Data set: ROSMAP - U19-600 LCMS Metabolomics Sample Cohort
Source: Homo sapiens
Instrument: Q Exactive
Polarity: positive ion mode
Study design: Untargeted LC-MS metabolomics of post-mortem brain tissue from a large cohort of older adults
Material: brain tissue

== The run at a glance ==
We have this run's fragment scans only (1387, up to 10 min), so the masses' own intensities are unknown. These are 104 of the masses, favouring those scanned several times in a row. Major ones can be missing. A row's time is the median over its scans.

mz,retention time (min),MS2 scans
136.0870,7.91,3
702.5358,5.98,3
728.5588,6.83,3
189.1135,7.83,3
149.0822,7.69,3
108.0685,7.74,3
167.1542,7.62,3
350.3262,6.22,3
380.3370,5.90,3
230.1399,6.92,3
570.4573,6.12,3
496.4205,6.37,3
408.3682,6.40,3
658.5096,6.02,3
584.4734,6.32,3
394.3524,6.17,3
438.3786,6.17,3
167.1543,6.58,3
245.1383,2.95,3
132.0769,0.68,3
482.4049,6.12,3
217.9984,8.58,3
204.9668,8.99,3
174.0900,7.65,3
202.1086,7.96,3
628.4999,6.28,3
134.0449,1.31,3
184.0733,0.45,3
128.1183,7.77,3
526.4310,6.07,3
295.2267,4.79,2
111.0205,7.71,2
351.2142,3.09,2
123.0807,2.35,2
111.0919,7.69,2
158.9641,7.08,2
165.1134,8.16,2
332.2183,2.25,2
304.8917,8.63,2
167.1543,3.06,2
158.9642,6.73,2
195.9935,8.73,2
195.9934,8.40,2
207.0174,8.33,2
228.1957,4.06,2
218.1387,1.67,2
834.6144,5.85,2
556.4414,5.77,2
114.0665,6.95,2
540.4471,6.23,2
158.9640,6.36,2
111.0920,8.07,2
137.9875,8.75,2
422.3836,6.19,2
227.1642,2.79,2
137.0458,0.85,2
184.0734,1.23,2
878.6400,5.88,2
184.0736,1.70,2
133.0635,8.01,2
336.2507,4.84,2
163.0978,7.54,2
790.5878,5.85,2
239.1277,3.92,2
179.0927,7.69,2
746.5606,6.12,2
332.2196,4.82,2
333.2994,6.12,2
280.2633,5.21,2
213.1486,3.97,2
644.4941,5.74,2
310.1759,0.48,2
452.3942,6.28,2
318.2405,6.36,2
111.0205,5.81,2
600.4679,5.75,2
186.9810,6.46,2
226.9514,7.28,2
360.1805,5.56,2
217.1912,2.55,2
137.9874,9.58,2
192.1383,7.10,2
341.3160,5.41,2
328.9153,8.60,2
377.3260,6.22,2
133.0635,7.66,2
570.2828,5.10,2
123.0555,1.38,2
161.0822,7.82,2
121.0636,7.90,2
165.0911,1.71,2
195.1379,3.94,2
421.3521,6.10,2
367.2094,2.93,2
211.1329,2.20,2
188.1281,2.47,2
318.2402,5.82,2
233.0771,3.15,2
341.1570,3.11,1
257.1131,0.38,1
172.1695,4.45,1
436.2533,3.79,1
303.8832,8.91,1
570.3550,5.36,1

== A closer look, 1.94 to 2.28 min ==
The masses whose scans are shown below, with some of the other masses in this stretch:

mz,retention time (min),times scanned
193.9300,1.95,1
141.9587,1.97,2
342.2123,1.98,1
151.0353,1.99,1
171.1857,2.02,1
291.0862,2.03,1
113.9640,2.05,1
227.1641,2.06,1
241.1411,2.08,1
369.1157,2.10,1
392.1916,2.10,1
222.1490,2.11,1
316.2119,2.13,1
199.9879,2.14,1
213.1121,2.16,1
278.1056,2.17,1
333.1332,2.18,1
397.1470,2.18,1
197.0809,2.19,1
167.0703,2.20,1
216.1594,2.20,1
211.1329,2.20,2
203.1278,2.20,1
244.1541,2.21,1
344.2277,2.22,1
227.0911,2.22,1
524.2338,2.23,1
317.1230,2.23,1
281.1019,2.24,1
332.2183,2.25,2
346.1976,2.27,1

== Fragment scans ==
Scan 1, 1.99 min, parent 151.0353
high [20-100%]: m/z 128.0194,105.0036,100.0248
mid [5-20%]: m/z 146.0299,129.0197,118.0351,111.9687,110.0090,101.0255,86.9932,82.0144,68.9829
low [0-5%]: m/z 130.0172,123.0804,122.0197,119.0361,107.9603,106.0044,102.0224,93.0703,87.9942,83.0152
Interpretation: Reads as magnesium adduct ion (MgC5H7N2O2+). Estimated probability 0.79.

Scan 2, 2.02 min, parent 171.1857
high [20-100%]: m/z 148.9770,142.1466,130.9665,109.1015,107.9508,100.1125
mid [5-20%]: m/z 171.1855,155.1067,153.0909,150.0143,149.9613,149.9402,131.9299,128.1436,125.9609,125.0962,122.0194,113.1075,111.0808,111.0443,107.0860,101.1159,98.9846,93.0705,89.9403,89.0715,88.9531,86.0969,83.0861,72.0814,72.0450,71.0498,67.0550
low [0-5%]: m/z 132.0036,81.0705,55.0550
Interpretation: Composition C10H23N2+; not identified further. A better scan would help confirm this. Much of the strong signal is not assigned to this ion.

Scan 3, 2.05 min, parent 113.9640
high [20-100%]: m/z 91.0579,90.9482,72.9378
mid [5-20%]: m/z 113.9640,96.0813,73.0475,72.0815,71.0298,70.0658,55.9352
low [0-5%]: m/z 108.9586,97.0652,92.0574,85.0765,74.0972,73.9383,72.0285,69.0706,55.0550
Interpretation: Reads as iron adduct ion (FeC2H4NO+). Estimated probability 0.97.

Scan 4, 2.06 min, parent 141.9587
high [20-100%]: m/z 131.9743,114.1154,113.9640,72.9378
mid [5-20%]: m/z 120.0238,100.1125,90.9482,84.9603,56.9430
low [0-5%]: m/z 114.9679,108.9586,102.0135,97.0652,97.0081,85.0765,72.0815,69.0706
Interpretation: Likely inorganic or metal-containing ion. Estimated probability 0.80.

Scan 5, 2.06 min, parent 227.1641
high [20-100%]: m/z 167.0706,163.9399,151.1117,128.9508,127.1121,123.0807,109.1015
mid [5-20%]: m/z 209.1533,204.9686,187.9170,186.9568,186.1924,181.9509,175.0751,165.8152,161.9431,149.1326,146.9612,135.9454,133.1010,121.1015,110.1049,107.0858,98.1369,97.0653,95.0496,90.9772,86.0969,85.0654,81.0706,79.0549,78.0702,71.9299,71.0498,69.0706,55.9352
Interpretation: Neutral losses: H2O to 209.1533. Fragments with one fitting formula: 151.1117 C10H15O+, 149.1326 C11H17+, 127.1121 C8H15O+, 123.0807 C8H11O+, 121.1015 C9H13+, 109.1015 C8H13+, 107.0858 C8H11+, 97.0653 C6H9O+, 95.0496 C6H7O+, 85.0654 C5H9O+, 79.0549 C6H7+, 71.0498 C4H7O+. No confident formula. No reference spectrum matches.

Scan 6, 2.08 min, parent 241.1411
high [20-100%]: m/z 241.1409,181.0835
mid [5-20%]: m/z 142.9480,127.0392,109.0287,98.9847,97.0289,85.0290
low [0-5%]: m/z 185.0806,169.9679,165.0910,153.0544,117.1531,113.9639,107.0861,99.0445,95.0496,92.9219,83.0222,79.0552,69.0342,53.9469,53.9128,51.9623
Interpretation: Best ion formula, uncertain: C11H22NaO4+. A better scan would help confirm this. Estimated probability 0.80.
Peak assignments:
- 69.0342: C4H5O+
- 79.0552: C6H7+
- 85.0290: C4H5O2+
- 95.0496: C6H7O+
- 97.0289: C5H5O2+
- 99.0445: C5H7O2+
- 107.0861: C8H11+
- 181.0835: C8H14NaO3+ (loss of C3H8O)
- 241.1409: C11H22NaO4+ precursor

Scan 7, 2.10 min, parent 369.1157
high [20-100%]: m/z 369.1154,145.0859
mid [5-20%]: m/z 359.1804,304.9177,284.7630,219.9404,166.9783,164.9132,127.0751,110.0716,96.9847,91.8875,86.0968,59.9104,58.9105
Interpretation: Fragments with one fitting formula: 145.0859 C7H13O3+, 110.0716 C5H8N3+, 86.0968 C5H12N+. Often a marker: 110.0716 (histidine immonium), 86.0968 (leucine or isoleucine immonium); isomers are possible. No confident formula. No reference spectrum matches.

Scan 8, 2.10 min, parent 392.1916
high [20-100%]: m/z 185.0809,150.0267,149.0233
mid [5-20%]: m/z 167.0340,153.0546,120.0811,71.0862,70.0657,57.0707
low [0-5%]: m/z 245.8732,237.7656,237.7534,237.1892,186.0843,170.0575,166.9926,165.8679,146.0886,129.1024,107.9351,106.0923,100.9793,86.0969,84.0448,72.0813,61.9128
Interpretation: Best ion formula, uncertain: C17H30NO9+. Estimated probability 0.60.
Peak assignments:
- 57.0707: C4H9+
- 71.0862: C5H11+
- 149.0233: C8H5O3+
- 153.0546: C8H9O3+
- 167.0340: C8H7O4+
- 185.0809: C9H13O4+

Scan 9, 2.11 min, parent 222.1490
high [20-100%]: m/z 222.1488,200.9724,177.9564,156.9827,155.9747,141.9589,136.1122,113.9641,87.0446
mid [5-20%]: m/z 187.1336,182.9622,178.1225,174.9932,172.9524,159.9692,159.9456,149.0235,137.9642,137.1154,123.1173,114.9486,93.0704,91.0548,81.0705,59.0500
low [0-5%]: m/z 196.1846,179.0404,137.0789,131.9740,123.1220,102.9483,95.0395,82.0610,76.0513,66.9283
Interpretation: Best ion formula, uncertain: C13H20NO2+.

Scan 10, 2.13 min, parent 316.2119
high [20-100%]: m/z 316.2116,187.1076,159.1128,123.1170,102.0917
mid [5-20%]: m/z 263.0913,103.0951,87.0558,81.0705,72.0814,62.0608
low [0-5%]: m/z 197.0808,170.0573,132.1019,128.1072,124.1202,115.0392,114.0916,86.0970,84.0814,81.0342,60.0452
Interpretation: Best ion formula, uncertain: C16H30NO5+. A better scan would help confirm this. Estimated probability 0.75.
Peak assignments:
- 62.0608: C2H8NO+
- 72.0814: C4H10N+
- 81.0705: C6H9+
- 84.0814: C5H10N+
- 86.0970: C5H12N+
- 102.0917: C5H12NO+
- 114.0916: C6H12NO+
- 115.0392: C5H7O3+
- 123.1170: C9H15+ (loss of C7H15NO5)
- 128.1072: C7H14NO+ (loss of C9H16O4)
- 132.1019: C6H14NO2+ (loss of C10H16O3)
- 316.2116: C16H30NO5+ precursor

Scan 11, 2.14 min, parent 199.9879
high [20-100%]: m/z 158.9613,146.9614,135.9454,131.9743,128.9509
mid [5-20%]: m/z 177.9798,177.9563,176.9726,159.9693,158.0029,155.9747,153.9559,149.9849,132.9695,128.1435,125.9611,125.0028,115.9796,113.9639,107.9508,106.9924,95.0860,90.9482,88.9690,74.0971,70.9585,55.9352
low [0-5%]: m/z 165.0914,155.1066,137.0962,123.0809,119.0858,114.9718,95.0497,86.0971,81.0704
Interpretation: Likely inorganic or metal-containing ion. Estimated probability 0.80.

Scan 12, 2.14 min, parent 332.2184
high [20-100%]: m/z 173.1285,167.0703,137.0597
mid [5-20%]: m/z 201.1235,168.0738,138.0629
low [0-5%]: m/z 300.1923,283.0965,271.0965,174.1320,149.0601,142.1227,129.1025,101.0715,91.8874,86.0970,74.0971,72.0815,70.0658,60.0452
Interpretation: Ion C15H30N3O5+, likely [M+H]+ of C15H29N3O5; structure open. Estimated probability 0.86.
Ranked candidates for C15H29N3O5 [M+H]+:
- Thr-Val-Leu, CC(C)CC(NC(=O)C(NC(=O)C(N)C(C)O)C(C)C)C(=O)O, p=0.16
- Thr-Val-Ile, CCC(C)C(NC(=O)C(NC(=O)C(N)C(C)O)C(C)C)C(=O)O, p=0.09
- not listed, p=0.75
Peak assignments:
- 72.0815: C4H10N+
- 101.0715: C4H9N2O+
- 137.0597: C8H9O2+
- 167.0703: C9H11O3+
- 173.1285: C8H17N2O2+ (loss of C7H13NO3)
- 201.1235: C9H17N2O3+ (loss of C6H13NO2)

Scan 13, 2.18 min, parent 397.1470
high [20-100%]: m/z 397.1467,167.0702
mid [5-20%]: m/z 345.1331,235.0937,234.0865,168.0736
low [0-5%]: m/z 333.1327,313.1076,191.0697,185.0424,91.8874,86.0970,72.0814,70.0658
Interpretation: Tentatively Dihydrosyringin, COc1cc(CCCO)cc(OC)c1OC1OC(CO)C(O)C(O)C1O or a related isomer (C17H26O9, [M+Na]+). Estimated probability 0.50.
Ranked candidates for C17H26O9 [M+Na]+:
- Dihydrosyringin, COc1cc(CCCO)cc(OC)c1OC1OC(CO)C(O)C(O)C1O, p=0.41
- not listed, p=0.59
Peak assignments:
- 167.0702: C9H11O3+
- 235.0937: C11H16NaO4+ (loss of C6H10O5)
- 397.1467: C17H26NaO9+ precursor

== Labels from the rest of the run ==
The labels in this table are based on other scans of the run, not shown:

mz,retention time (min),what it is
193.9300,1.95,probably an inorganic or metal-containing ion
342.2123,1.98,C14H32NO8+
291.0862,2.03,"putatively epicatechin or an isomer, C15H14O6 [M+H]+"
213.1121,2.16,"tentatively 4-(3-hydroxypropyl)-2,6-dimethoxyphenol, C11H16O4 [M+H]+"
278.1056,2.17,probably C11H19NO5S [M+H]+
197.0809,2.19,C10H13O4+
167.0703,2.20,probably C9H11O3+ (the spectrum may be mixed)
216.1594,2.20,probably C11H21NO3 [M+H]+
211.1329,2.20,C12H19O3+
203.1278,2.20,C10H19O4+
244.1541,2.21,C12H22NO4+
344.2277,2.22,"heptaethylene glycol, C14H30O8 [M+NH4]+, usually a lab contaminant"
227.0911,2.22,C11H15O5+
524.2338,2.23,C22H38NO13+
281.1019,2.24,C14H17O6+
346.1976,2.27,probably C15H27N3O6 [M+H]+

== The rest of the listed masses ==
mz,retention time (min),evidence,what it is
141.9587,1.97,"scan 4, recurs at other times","probably an inorganic or metal-containing ion (perhaps background, or a peak's tail)"
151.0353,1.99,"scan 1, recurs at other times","probably a magnesium adduct ion (perhaps background, or a peak's tail)"
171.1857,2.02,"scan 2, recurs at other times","probably C10H23N2+ (the spectrum may be mixed) (perhaps background, or a peak's tail)"
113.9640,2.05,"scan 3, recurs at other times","probably an iron adduct ion (perhaps background, or a peak's tail)"
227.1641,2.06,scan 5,no label
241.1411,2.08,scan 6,tentatively C11H22NaO4+
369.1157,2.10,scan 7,no label
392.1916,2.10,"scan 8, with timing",probably [M+NH4]+ of the molecule that gives 397.1470 (tentatively Dihydrosyringin or an isomer)
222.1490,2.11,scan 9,tentatively C13H20NO2+
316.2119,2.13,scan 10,tentatively C16H30NO5+
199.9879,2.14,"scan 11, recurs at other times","probably an inorganic or metal-containing ion (perhaps background, or a peak's tail)"
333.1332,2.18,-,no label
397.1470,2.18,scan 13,"tentatively Dihydrosyringin or an isomer, C17H26O9 [M+Na]+"
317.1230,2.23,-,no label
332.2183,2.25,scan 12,probably C15H29N3O5 [M+H]+

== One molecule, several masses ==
- At 2.18 min, 2 masses probably come from one molecule, tentatively Dihydrosyringin or an isomer (C17H26O9): 397.1470 [M+Na]+ and 392.1916 [M+NH4]+.